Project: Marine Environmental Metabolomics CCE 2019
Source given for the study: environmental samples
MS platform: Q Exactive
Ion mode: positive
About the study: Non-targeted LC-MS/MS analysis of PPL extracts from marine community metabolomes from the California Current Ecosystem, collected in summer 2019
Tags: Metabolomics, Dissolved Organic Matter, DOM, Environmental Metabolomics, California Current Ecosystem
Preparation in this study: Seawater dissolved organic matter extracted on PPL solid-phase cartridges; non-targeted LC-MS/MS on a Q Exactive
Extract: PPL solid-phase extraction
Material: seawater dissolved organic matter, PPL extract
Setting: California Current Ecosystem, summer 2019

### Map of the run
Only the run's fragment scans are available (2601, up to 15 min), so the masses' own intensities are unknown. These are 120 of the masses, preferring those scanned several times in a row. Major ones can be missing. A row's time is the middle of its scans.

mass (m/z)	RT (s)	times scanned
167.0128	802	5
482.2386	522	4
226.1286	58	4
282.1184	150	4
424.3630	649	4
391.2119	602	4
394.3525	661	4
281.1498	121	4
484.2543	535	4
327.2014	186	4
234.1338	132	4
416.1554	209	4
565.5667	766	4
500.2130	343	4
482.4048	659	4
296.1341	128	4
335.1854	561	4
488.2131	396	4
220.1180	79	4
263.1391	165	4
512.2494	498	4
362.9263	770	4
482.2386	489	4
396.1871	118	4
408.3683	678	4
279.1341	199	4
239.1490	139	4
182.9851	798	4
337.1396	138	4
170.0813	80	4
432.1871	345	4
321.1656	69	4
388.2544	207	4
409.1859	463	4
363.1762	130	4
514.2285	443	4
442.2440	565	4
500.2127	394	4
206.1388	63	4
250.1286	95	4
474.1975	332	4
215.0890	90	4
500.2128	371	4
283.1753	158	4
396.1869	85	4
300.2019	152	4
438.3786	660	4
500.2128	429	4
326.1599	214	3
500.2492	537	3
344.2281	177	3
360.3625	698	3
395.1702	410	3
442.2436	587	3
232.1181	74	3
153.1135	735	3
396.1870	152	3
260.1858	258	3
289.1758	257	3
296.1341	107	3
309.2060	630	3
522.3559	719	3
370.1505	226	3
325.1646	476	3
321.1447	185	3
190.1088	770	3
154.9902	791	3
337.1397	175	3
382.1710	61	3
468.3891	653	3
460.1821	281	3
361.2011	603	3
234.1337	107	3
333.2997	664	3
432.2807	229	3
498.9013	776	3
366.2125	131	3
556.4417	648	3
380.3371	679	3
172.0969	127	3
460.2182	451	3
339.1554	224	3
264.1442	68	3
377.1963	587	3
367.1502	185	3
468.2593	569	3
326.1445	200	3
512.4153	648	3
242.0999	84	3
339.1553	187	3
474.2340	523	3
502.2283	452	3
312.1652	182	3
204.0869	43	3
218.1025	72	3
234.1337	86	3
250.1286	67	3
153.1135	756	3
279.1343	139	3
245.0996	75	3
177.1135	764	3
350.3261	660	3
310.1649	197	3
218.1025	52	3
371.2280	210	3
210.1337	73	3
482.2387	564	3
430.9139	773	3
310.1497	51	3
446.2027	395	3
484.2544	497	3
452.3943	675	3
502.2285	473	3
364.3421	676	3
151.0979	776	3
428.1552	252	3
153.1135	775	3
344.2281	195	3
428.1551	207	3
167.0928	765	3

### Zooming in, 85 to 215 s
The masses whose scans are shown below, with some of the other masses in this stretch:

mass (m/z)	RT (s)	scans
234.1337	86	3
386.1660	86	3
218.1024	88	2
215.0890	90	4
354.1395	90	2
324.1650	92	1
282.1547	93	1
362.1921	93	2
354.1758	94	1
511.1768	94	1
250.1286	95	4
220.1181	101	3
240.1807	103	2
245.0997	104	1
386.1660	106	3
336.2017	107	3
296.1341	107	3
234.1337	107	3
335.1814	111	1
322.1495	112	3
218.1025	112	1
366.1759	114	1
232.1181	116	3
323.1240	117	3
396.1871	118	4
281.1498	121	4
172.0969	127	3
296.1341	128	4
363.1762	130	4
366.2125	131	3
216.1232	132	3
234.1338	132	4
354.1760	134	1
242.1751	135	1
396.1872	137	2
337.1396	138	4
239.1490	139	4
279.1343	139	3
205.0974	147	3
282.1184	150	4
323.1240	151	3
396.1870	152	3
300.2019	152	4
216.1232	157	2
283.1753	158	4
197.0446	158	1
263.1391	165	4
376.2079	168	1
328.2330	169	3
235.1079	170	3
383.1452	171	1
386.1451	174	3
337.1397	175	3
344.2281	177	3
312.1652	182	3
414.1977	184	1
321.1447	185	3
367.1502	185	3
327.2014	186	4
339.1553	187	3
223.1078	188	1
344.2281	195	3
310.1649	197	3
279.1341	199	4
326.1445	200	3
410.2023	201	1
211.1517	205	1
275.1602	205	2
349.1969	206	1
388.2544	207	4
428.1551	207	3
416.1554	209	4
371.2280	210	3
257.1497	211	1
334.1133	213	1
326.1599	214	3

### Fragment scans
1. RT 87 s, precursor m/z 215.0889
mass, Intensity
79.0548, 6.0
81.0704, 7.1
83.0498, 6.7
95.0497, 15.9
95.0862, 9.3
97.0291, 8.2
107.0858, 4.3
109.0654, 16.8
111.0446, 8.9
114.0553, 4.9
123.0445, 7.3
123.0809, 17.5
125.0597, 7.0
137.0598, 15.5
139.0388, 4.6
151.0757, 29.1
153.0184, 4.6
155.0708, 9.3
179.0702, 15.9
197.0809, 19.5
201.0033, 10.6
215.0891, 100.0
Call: Fragments with one fitting formula: 139.0388 C7H7O3+, 79.0548 C6H7+. No formula scored well. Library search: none.

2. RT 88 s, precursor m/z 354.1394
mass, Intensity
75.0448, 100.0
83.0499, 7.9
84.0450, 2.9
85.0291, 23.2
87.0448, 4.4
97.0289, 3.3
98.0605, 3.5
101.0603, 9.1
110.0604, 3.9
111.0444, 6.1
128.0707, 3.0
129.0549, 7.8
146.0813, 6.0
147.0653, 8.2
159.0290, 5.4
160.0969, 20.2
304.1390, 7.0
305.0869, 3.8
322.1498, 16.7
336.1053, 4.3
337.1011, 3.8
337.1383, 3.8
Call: The ion is C13H24NO10+. Confidence 0.91.
Fragment ions:
- 75.0448: C3H7O2+
- 83.0499: C5H7O+
- 85.0291: C4H5O2+
- 87.0448: C4H7O2+
- 101.0603: C5H9O2+
- 111.0444: C6H7O2+
- 129.0549: C6H9O3+
- 147.0653: C6H11O4+
- 159.0290: C6H7O5+
- 160.0969: C7H14NO3+

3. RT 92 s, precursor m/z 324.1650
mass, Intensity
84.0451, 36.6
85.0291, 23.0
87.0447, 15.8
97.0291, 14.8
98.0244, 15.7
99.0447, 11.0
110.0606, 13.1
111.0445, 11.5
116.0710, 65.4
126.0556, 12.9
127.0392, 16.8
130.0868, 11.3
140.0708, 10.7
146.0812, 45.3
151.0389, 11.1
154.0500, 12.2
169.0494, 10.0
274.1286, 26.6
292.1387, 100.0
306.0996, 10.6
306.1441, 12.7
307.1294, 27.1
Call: C13H26NO8+; most likely C13H25NO8 as [M+H]+. No structure assigned. Confidence 0.82.
Fragment ions:
- 84.0451: C4H6NO+
- 85.0291: C4H5O2+
- 87.0447: C4H7O2+
- 97.0291: C5H5O2+
- 98.0244: C4H4NO2+
- 99.0447: C5H7O2+
- 110.0606: C6H8NO+
- 111.0445: C6H7O2+
- 116.0710: C5H10NO2+
- 126.0556: C6H8NO2+
- 127.0392: C6H7O3+
- 130.0868: C6H12NO2+
- 140.0708: C7H10NO2+
- 146.0812: C6H12NO3+
- 151.0389: C8H7O3+
- 154.0500: C7H8NO3+
- 169.0494: C8H9O4+
- 274.1286: C12H20NO6+
- 292.1387: C12H22NO7+ (CH4O lost)

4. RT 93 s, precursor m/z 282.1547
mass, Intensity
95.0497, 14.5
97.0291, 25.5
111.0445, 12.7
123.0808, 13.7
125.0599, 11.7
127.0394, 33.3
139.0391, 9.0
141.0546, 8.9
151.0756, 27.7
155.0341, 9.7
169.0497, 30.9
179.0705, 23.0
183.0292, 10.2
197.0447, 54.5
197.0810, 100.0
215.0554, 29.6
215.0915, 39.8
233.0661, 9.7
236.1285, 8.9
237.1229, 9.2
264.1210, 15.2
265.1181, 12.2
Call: Ion formula probably C11H24NO7+. Confidence 0.76.
Fragment ions:
- 95.0497: C6H7O+
- 97.0291: C5H5O2+
- 111.0445: C6H7O2+
- 123.0808: C8H11O+
- 125.0599: C7H9O2+
- 127.0394: C6H7O3+
- 139.0391: C7H7O3+
- 141.0546: C7H9O3+
- 151.0756: C9H11O2+
- 155.0341: C7H7O4+
- 169.0497: C8H9O4+
- 179.0705: C10H11O3+
- 197.0810: C10H13O4+
- 215.0915: C10H15O5+

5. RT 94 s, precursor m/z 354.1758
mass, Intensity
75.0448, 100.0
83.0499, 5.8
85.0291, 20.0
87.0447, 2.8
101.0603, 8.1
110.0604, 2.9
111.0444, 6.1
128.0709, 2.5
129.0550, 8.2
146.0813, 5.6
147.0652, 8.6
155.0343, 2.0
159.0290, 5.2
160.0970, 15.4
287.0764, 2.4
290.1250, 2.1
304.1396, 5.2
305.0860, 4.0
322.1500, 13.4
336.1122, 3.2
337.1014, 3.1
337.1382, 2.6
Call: C14H28NO9+; most likely C14H27NO9 as [M+H]+. No structure assigned. Confidence 0.98.
Fragment ions:
- 75.0448: C3H7O2+
- 83.0499: C5H7O+
- 85.0291: C4H5O2+
- 101.0603: C5H9O2+
- 111.0444: C6H7O2+
- 129.0550: C6H9O3+
- 146.0813: C6H12NO3+
- 147.0652: C6H11O4+
- 159.0290: C6H7O5+
- 160.0970: C7H14NO3+
- 304.1396: C13H22NO7+
- 322.1500: C13H24NO8+ (CH4O lost)

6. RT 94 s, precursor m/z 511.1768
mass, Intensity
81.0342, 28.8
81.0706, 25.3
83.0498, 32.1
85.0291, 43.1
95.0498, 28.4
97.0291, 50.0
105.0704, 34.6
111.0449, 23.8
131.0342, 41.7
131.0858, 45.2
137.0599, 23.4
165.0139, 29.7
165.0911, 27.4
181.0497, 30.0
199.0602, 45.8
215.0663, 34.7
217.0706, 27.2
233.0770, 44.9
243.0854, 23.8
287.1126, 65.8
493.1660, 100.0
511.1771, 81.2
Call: Precursor ion composition C19H31N2O14+; no structure assigned.
Fragment ions:
- 81.0342: C5H5O+
- 81.0706: C6H9+
- 83.0498: C5H7O+
- 85.0291: C4H5O2+
- 95.0498: C6H7O+
- 97.0291: C5H5O2+
- 105.0704: C8H9+
- 111.0449: C6H7O2+
- 131.0342: C5H7O4+
- 131.0858: C10H11+
- 137.0599: C8H9O2+
- 165.0139: C3H5N2O6+
- 165.0911: C10H13O2+
- 181.0497: C9H9O4+
- 199.0602: C9H11O5+
- 215.0663: C8H11N2O5+
- 217.0706: C9H13O6+
- 233.0770: C8H13N2O6+
- 287.1126: C13H19O7+
- 493.1660: C19H29N2O13+ (H2O lost)
- 511.1771: C19H31N2O14+ (precursor)

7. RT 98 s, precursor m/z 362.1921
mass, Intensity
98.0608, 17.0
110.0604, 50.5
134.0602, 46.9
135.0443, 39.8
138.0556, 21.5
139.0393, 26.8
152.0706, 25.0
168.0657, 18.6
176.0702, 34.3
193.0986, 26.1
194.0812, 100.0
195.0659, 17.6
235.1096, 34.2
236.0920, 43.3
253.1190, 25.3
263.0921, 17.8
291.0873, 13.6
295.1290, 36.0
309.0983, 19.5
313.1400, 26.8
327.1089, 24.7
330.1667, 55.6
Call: Mass differences fit CH4O to 330.1667. Fragments with one fitting formula: 168.0657 C8H10NO3+, 152.0706 C8H10NO2+, 139.0393 C7H7O3+, 138.0556 C7H8NO2+, 110.0604 C6H8NO+, 98.0608 C5H8NO+. Formula candidates: C15H28N3O7+ 0.14. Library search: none.

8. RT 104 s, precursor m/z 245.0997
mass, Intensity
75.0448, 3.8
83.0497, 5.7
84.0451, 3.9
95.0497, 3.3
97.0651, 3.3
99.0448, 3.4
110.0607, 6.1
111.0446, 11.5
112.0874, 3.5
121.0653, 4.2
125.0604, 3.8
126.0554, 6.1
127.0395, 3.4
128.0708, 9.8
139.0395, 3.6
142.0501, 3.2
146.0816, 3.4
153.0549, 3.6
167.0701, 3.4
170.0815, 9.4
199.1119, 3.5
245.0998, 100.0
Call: Ion formula probably C9H18NaO6+.

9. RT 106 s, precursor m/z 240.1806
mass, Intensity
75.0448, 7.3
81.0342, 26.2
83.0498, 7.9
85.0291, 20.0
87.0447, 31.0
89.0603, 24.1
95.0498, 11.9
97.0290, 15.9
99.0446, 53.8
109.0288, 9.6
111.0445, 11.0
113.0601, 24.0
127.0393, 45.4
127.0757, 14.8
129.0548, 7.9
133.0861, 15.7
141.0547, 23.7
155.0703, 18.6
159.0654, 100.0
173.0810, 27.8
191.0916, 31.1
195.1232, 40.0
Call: C10H26NO5+; most likely C10H22O5 as [M+NH4]+. No structure assigned. Confidence 0.89.
Fragment ions:
- 75.0448: C3H7O2+
- 81.0342: C5H5O+
- 83.0498: C5H7O+
- 85.0291: C4H5O2+
- 87.0447: C4H7O2+
- 89.0603: C4H9O2+
- 95.0498: C6H7O+
- 97.0290: C5H5O2+
- 99.0446: C5H7O2+
- 111.0445: C6H7O2+
- 113.0601: C6H9O2+
- 127.0757: C7H11O2+
- 129.0548: C6H9O3+
- 195.1232: C8H19O5+ (C2H7N lost)

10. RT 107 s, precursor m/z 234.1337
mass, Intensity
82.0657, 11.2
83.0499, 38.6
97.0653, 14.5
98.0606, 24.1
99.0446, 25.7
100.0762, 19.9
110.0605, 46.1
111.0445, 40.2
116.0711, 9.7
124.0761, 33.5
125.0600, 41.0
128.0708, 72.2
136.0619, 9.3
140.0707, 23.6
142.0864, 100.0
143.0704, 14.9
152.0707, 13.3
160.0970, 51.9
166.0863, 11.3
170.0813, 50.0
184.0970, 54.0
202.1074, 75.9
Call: [M+H]+ of C10H19NO5; a weak lead is N-(4-hydroxy-2,5-dimethoxy-6-methyloxan-3-yl)acetamide, COC1OC(C)C(OC)C(O)C1NC(C)=O or something close to it. Confidence 0.51.
Fragment ions:
- 82.0657: C5H8N+
- 83.0499: C5H7O+
- 97.0653: C6H9O+
- 98.0606: C5H8NO+
- 99.0446: C5H7O2+
- 100.0762: C5H10NO+
- 110.0605: C6H8NO+
- 111.0445: C6H7O2+
- 116.0711: C5H10NO2+
- 124.0761: C7H10NO+
- 125.0600: C7H9O2+
- 128.0708: C6H10NO2+
- 140.0707: C7H10NO2+
- 142.0864: C7H12NO2+ (C3H8O3 lost)
- 143.0704: C7H11O3+ (C3H9NO2 lost)
- 152.0707: C8H10NO2+
- 160.0970: C7H14NO3+ (C3H6O2 lost)
- 166.0863: C9H12NO2+
- 170.0813: C8H12NO3+
- 184.0970: C9H14NO3+
- 202.1074: C9H16NO4+ (CH4O lost)

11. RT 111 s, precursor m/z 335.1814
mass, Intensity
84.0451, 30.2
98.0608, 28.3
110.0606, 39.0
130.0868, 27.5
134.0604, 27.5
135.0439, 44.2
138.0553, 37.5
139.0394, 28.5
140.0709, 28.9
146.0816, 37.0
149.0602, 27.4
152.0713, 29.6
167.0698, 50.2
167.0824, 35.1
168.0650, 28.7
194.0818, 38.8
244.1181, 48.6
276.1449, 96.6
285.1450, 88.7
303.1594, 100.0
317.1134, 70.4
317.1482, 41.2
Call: Ion formula probably C14H27N2O7+. Another ion of the same compound would help confirm this. Confidence 0.58.
Fragment ions:
- 84.0451: C4H6NO+
- 98.0608: C5H8NO+
- 110.0606: C6H8NO+
- 130.0868: C6H12NO2+
- 134.0604: C8H8NO+
- 135.0439: C8H7O2+
- 138.0553: C7H8NO2+
- 139.0394: C7H7O3+
- 140.0709: C7H10NO2+
- 146.0816: C6H12NO3+
- 149.0602: C9H9O2+
- 152.0713: C8H10NO2+
- 167.0698: C9H11O3+
- 167.0824: C8H11N2O2+
- 168.0650: C8H10NO3+
- 244.1181: C11H18NO5+ (C3H9NO2 lost)
- 276.1449: C12H22NO6+ (C2H5NO lost)
- 285.1450: C13H21N2O5+
- 317.1482: C14H23NO7+•

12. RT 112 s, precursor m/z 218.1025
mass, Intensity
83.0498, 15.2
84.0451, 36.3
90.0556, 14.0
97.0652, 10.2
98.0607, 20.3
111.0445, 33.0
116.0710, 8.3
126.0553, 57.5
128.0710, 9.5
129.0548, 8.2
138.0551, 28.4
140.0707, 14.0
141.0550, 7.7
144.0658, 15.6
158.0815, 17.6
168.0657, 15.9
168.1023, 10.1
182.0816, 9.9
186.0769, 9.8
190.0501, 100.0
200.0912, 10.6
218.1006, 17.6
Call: The ion is C9H16NO5+. Confidence 1.00.
Fragment ions:
- 83.0498: C5H7O+
- 84.0451: C4H6NO+
- 90.0556: C3H8NO2+
- 97.0652: C6H9O+
- 98.0607: C5H8NO+
- 111.0445: C6H7O2+
- 116.0710: C5H10NO2+
- 126.0553: C6H8NO2+ (C3H8O3 lost)
- 128.0710: C6H10NO2+ (C3H6O3 lost)
- 129.0548: C6H9O3+ (C3H7NO2 lost)
- 138.0551: C7H8NO2+
- 140.0707: C7H10NO2+ (C2H6O3 lost)
- 141.0550: C7H9O3+ (C2H7NO2 lost)
- 144.0658: C6H10NO3+ (C3H6O2 lost)
- 158.0815: C7H12NO3+ (C2H4O2 lost)
- 168.0657: C8H10NO3+
- 182.0816: C9H12NO3+ (2 H2O lost)
- 186.0769: C8H12NO4+ (CH4O lost)
- 200.0912: C9H14NO4+ (H2O lost)
- 218.1006: C9H16NO5+ (precursor)

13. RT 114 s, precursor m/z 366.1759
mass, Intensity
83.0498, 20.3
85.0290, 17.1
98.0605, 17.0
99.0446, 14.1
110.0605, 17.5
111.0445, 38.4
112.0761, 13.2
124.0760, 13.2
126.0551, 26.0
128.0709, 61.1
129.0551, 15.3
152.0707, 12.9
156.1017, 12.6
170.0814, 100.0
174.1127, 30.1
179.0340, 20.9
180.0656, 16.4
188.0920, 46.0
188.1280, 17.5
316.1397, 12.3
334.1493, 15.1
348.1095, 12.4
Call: The ion is C15H28NO9+. Confidence 1.00. Likely class: Organooxygen compounds.
Fragment ions:
- 83.0498: C5H7O+
- 85.0290: C4H5O2+
- 98.0605: C5H8NO+
- 99.0446: C5H7O2+
- 110.0605: C6H8NO+
- 111.0445: C6H7O2+
- 112.0761: C6H10NO+
- 124.0760: C7H10NO+
- 126.0551: C6H8NO2+
- 128.0709: C6H10NO2+
- 129.0551: C6H9O3+
- 152.0707: C8H10NO2+
- 156.1017: C8H14NO2+
- 170.0814: C8H12NO3+
- 174.1127: C8H16NO3+
- 179.0340: C9H7O4+
- 180.0656: C9H10NO3+
- 188.0920: C8H14NO4+
- 188.1280: C9H18NO3+
- 316.1397: C14H22NO7+
- 334.1493: C14H24NO8+ (CH4O lost)

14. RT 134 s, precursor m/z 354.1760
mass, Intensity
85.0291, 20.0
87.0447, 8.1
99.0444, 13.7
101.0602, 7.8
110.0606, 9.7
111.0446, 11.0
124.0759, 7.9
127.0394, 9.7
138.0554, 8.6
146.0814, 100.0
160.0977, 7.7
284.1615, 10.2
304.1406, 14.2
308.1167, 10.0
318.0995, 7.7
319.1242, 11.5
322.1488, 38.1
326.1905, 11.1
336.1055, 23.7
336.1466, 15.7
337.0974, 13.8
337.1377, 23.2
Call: C14H28NO9+; most likely C14H27NO9 as [M+H]+. No structure assigned. Confidence 0.92.
Fragment ions:
- 85.0291: C4H5O2+
- 87.0447: C4H7O2+
- 99.0444: C5H7O2+
- 101.0602: C5H9O2+
- 110.0606: C6H8NO+
- 111.0446: C6H7O2+
- 124.0759: C7H10NO+
- 127.0394: C6H7O3+
- 138.0554: C7H8NO2+
- 146.0814: C6H12NO3+
- 160.0977: C7H14NO3+
- 304.1406: C13H22NO7+

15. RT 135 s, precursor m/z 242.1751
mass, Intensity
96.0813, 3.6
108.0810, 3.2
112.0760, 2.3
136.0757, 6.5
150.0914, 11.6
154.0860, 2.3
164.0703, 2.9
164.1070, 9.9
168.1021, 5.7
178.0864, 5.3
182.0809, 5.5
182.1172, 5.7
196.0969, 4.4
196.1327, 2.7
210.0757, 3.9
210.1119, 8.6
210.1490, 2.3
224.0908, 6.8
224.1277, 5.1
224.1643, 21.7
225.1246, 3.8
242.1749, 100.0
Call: The ion is C13H24NO3+.

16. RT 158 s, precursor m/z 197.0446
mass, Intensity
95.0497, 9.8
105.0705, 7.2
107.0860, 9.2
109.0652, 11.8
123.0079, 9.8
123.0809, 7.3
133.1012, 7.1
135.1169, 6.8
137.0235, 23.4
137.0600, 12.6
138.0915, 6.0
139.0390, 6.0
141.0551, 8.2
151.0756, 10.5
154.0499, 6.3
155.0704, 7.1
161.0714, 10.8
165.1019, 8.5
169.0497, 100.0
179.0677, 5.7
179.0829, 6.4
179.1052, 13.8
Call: The ion is C9H9O5+. Confidence 0.99.
Fragment ions:
- 95.0497: C6H7O+
- 109.0652: C7H9O+ (C2O4 lost)
- 137.0235: C7H5O3+ (C2H4O2 lost)
- 139.0390: C7H7O3+ (C2H2O2 lost)
- 141.0551: C7H9O3+ (C2O2 lost)
- 169.0497: C8H9O4+ (CO lost)

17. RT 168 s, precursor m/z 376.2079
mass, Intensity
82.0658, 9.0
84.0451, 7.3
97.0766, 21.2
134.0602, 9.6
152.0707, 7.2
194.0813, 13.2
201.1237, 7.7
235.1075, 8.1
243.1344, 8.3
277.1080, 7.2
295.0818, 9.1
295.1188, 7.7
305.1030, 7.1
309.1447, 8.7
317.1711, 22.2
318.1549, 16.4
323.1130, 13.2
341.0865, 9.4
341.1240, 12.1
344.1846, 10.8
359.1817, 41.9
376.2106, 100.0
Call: Precursor ion composition C16H30N3O7+; no structure assigned.
Fragment ions:
- 82.0658: C5H8N+
- 84.0451: C4H6NO+
- 97.0766: C5H9N2+
- 134.0602: C8H8NO+
- 152.0707: C8H10NO2+
- 194.0813: C10H12NO3+
- 201.1237: C9H17N2O3+
- 243.1344: C11H19N2O4+
- 309.1447: C15H21N2O5+
- 317.1711: C14H25N2O6+ (C2H5NO lost)
- 318.1549: C14H24NO7+ (C2H6N2 lost)
- 359.1817: C16H27N2O7+ (NH3 lost)
- 376.2106: C16H30N3O7+ (precursor)

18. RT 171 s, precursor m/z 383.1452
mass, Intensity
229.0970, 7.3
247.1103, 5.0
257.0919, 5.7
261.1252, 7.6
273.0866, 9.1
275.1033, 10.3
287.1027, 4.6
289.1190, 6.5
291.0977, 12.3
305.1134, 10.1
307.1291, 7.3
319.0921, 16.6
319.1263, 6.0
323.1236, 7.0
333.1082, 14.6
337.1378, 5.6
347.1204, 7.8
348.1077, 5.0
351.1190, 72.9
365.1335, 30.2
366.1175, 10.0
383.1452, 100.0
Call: C17H23N2O8+; most likely C17H22N2O8 as [M+H]+. No structure assigned. Confidence 0.93.
Fragment ions:
- 229.0970: C13H13N2O2+
- 257.0919: C14H13N2O3+
- 273.0866: C14H13N2O4+
- 275.1033: C14H15N2O4+
- 287.1027: C15H15N2O4+
- 289.1190: C15H17N2O4+ (C2H6O4 lost)
- 291.0977: C14H15N2O5+ (C3H8O3 lost)
- 305.1134: C15H17N2O5+ (C2H6O3 lost)
- 307.1291: C15H19N2O5+ (C2H4O3 lost)
- 319.0921: C15H15N2O6+
- 323.1236: C15H19N2O6+ (C2H4O2 lost)
- 333.1082: C16H17N2O6+
- 348.1077: C17H18NO7+ (H2O + NH3 lost)
- 351.1190: C16H19N2O7+ (CH4O lost)
- 383.1452: C17H23N2O8+ (precursor)

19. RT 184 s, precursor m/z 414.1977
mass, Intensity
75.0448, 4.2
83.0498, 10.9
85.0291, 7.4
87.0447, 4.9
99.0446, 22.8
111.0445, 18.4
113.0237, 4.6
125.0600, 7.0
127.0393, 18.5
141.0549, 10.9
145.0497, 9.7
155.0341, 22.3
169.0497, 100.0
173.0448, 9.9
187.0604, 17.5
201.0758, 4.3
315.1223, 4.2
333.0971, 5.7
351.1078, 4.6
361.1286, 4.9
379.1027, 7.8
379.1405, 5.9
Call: C16H32NO11+; most likely C16H28O11 as [M+NH4]+. No structure assigned. Confidence 0.95. Likely class: Organooxygen compounds.
Fragment ions:
- 75.0448: C3H7O2+
- 83.0498: C5H7O+
- 85.0291: C4H5O2+
- 87.0447: C4H7O2+
- 99.0446: C5H7O2+
- 111.0445: C6H7O2+
- 113.0237: C5H5O3+
- 125.0600: C7H9O2+
- 127.0393: C6H7O3+
- 141.0549: C7H9O3+
- 145.0497: C6H9O4+
- 155.0341: C7H7O4+
- 169.0497: C8H9O4+
- 173.0448: C7H9O5+
- 187.0604: C8H11O5+
- 201.0758: C9H13O5+

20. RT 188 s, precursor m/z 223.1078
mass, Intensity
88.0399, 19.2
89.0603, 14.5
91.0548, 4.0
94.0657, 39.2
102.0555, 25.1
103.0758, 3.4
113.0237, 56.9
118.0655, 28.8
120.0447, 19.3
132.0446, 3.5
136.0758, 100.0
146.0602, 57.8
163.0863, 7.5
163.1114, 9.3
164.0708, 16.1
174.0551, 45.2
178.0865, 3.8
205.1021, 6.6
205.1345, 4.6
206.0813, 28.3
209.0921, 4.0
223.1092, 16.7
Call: C11H15N2O3+; most likely C11H14N2O3 as [M+H]+. No structure assigned. Confidence 0.97.
Fragment ions:
- 88.0399: C3H6NO2+
- 94.0657: C6H8N+
- 102.0555: C4H8NO2+
- 113.0237: C5H5O3+
- 118.0655: C8H8N+
- 120.0447: C7H6NO+
- 136.0758: C8H10NO+ (C3H5NO2 lost)
- 146.0602: C9H8NO+ (C2H7NO2 lost)
- 163.0863: C9H11N2O+ (C2H4O2 lost)
- 164.0708: C9H10NO2+ (C2H5NO lost)
- 174.0551: C10H8NO2+
- 206.0813: C11H12NO3+ (NH3 lost)
- 223.1092: C11H15N2O3+ (precursor)
Candidates for C11H14N2O3 [M+H]+, with the chance of each:
- methyl 2-amino-4-(2-aminophenyl)-4-oxobutanoate, COC(=O)C(N)CC(=O)c1ccccc1N (in silico): 0.22
- other: 0.78

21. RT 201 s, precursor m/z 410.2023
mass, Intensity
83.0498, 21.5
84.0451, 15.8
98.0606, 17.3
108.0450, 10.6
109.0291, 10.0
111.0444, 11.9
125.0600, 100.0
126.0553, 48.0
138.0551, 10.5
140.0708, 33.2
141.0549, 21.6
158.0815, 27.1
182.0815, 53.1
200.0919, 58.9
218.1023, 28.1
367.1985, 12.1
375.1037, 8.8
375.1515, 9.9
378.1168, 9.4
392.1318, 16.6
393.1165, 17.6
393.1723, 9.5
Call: Precursor ion composition C17H32NO10+; no structure assigned.
Fragment ions:
- 83.0498: C5H7O+
- 109.0291: C6H5O2+
- 111.0444: C6H7O2+
- 125.0600: C7H9O2+
- 141.0549: C7H9O3+
- 158.0815: C7H12NO3+
- 182.0815: C9H12NO3+
- 200.0919: C9H14NO4+
- 218.1023: C9H16NO5+

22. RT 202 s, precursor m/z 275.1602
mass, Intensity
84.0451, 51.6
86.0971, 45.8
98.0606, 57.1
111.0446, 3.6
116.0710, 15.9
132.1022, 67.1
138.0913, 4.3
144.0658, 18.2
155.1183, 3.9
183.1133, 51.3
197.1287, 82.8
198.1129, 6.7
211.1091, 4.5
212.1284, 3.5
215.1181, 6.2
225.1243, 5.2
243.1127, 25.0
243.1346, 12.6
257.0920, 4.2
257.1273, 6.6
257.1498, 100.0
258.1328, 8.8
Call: C12H23N2O5+; most likely C12H22N2O5 as [M+H]+. No structure assigned. Confidence 0.98. Likely class: Carboxylic acids and derivatives.
Fragment ions:
- 84.0451: C4H6NO+
- 86.0971: C5H12N+
- 98.0606: C5H8NO+
- 116.0710: C5H10NO2+
- 132.1022: C6H14NO2+
- 138.0913: C8H12NO+
- 144.0658: C6H10NO3+
- 183.1133: C9H15N2O2+ (C3H8O3 lost)
- 197.1287: C10H17N2O2+ (C2H6O3 lost)
- 198.1129: C10H16NO3+ (C2H7NO2 lost)
- 225.1243: C11H17N2O3+
- 243.1346: C11H19N2O4+ (CH4O lost)
- 257.1498: C12H21N2O4+ (H2O lost)

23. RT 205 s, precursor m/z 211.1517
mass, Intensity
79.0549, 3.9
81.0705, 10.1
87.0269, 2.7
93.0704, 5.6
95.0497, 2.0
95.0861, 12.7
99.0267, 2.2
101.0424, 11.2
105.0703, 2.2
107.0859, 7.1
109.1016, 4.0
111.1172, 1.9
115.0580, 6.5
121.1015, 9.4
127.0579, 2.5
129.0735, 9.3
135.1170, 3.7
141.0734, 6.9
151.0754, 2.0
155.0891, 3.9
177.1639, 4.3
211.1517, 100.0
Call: The ion is C13H23S+. Confidence 0.99.
Fragment ions:
- 79.0549: C6H7+
- 81.0705: C6H9+
- 87.0269: C4H7S+
- 93.0704: C7H9+
- 95.0861: C7H11+
- 99.0267: C5H7S+
- 101.0424: C5H9S+
- 105.0703: C8H9+
- 107.0859: C8H11+
- 109.1016: C8H13+
- 111.1172: C8H15+
- 115.0580: C6H11S+ (C7H12 lost)
- 121.1015: C9H13+ (C4H10S lost)
- 127.0579: C7H11S+ (C6H12 lost)
- 129.0735: C7H13S+ (C6H10 lost)
- 135.1170: C10H15+ (C3H8S lost)
- 141.0734: C8H13S+ (C5H10 lost)
- 155.0891: C9H15S+ (C4H8 lost)
- 177.1639: C13H21+ (H2S lost)
- 211.1517: C13H23S+ (precursor)

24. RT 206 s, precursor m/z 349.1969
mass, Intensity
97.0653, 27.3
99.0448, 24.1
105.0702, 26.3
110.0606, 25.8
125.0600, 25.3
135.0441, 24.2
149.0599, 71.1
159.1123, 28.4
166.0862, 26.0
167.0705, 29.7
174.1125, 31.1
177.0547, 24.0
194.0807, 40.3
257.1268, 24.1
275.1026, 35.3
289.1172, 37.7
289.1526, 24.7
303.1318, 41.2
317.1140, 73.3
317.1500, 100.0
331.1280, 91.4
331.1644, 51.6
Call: Fragments with one fitting formula: 174.1125 C8H16NO3+, 125.0600 C7H9O2+, 110.0606 C6H8NO+, 105.0702 C8H9+, 99.0448 C5H7O2+, 97.0653 C6H9O+. No formula scored well. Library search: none.

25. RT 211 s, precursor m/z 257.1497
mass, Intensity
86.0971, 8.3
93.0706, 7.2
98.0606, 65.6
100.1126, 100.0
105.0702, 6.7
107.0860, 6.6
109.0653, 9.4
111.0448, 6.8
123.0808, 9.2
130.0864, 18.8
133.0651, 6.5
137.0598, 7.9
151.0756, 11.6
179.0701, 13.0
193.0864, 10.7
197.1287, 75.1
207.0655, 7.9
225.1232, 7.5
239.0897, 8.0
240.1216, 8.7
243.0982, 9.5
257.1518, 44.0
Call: Ion formula probably C12H21N2O4+. Confidence 0.77.
Fragment ions:
- 86.0971: C5H12N+
- 93.0706: C7H9+
- 98.0606: C5H8NO+
- 100.1126: C6H14N+
- 105.0702: C8H9+
- 107.0860: C8H11+
- 109.0653: C7H9O+
- 111.0448: C6H7O2+
- 123.0808: C8H11O+
- 130.0864: C6H12NO2+
- 133.0651: C9H9O+
- 137.0598: C8H9O2+
- 151.0756: C9H11O2+
- 179.0701: C10H11O3+
- 193.0864: C11H13O3+
- 197.1287: C10H17N2O2+ (C2H4O2 lost)
- 225.1232: C11H17N2O3+ (CH4O lost)
- 257.1518: C12H21N2O4+ (precursor)

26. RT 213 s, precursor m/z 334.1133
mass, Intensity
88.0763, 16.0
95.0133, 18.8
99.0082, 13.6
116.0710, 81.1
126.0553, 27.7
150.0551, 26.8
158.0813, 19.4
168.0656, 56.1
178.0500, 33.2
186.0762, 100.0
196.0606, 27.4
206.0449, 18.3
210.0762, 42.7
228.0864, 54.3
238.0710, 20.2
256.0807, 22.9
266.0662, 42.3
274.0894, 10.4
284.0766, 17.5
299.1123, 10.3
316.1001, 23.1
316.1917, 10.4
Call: Ion formula probably C13H20NO9+. Confidence 0.88.
Fragment ions:
- 88.0763: C4H10NO+
- 95.0133: C5H3O2+
- 99.0082: C4H3O3+
- 116.0710: C5H10NO2+
- 126.0553: C6H8NO2+
- 150.0551: C8H8NO2+
- 158.0813: C7H12NO3+
- 168.0656: C8H10NO3+
- 178.0500: C9H8NO3+
- 186.0762: C8H12NO4+
- 196.0606: C9H10NO4+
- 206.0449: C10H8NO4+
- 210.0762: C10H12NO4+
- 228.0864: C10H14NO5+
- 238.0710: C11H12NO5+
- 266.0662: C12H12NO6+
- 284.0766: C12H14NO7+

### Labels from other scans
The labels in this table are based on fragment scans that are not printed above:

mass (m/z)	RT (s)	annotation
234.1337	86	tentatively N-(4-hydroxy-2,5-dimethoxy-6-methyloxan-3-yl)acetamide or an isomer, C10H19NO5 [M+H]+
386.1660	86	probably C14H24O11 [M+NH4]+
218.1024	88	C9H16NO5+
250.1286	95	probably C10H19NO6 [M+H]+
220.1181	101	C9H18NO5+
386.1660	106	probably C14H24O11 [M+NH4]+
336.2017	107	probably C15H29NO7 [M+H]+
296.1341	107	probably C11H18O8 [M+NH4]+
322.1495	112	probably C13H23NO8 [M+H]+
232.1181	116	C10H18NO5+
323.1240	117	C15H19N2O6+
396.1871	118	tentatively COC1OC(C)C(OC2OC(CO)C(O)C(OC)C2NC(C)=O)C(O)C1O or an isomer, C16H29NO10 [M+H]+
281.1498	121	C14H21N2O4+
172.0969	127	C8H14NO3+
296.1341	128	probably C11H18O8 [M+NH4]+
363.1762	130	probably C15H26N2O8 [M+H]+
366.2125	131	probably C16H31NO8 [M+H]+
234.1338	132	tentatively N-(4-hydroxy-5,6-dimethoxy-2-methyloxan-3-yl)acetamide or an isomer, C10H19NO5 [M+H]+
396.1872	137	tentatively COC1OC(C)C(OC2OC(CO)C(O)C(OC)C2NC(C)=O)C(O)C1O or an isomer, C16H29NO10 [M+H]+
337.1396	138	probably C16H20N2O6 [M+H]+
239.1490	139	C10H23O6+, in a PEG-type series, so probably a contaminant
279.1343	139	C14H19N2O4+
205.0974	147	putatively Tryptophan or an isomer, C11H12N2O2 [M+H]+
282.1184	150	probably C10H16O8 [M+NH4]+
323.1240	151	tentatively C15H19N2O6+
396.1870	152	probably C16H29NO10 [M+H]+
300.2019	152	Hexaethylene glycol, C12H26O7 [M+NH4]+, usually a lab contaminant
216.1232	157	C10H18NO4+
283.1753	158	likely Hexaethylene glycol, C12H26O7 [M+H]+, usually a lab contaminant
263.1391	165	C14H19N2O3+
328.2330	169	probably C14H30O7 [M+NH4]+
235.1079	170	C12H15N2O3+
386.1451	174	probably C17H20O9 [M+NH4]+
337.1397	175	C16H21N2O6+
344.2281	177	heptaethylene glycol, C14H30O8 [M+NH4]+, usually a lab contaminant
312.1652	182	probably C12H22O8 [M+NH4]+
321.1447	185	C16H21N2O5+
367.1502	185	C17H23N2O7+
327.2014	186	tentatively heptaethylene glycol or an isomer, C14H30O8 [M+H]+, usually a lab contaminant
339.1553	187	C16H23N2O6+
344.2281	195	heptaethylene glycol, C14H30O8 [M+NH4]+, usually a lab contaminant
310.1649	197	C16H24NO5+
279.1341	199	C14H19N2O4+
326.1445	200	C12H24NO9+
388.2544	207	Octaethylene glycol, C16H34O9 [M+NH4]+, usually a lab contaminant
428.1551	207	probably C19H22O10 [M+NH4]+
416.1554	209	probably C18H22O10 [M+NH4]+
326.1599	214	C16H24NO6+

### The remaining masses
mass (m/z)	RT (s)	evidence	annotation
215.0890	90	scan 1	no label
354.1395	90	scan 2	C13H24NO10+
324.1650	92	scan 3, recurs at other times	probably C13H25NO8 [M+H]+ (perhaps background, or a peak's tail)
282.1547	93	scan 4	tentatively C11H24NO7+
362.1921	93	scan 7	no label
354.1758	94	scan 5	probably C14H27NO9 [M+H]+
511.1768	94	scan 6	C19H31N2O14+
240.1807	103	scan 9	probably C10H22O5 [M+NH4]+
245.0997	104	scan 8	tentatively C9H18NaO6+
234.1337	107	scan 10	tentatively N-(4-hydroxy-2,5-dimethoxy-6-methyloxan-3-yl)acetamide or an isomer, C10H19NO5 [M+H]+
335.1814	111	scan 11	tentatively C14H27N2O7+
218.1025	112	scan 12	C9H16NO5+
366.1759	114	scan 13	C15H28NO9+
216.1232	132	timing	probably [M+H-H2O]+ of the molecule that gives 234.1338 (C10H19NO5)
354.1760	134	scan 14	probably C14H27NO9 [M+H]+
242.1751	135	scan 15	probably C13H24NO3+
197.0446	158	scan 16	C9H9O5+
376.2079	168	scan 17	C16H30N3O7+
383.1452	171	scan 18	probably C17H22N2O8 [M+H]+
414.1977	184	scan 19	probably C16H28O11 [M+NH4]+
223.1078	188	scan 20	probably C11H14N2O3 [M+H]+
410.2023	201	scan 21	C17H32NO10+
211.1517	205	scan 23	C13H23S+
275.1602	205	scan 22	probably C12H22N2O5 [M+H]+
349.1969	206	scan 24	no label
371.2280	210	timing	probably [M+H]+ of the molecule that gives 388.2544 (Octaethylene glycol), usually a lab contaminant
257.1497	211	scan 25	tentatively C12H21N2O4+
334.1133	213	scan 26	tentatively C13H20NO9+

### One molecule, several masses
- At 132 s, 2 masses probably come from one molecule, tentatively N-(4-hydroxy-5,6-dimethoxy-2-methyloxan-3-yl)acetamide or an isomer (C10H19NO5): 234.1338 [M+H]+ and 216.1232 [M+H-H2O]+.
- At 207 s, 2 masses probably come from one molecule, Octaethylene glycol (C16H34O9), usually a lab contaminant: 388.2544 [M+NH4]+ and 371.2280 [M+H]+.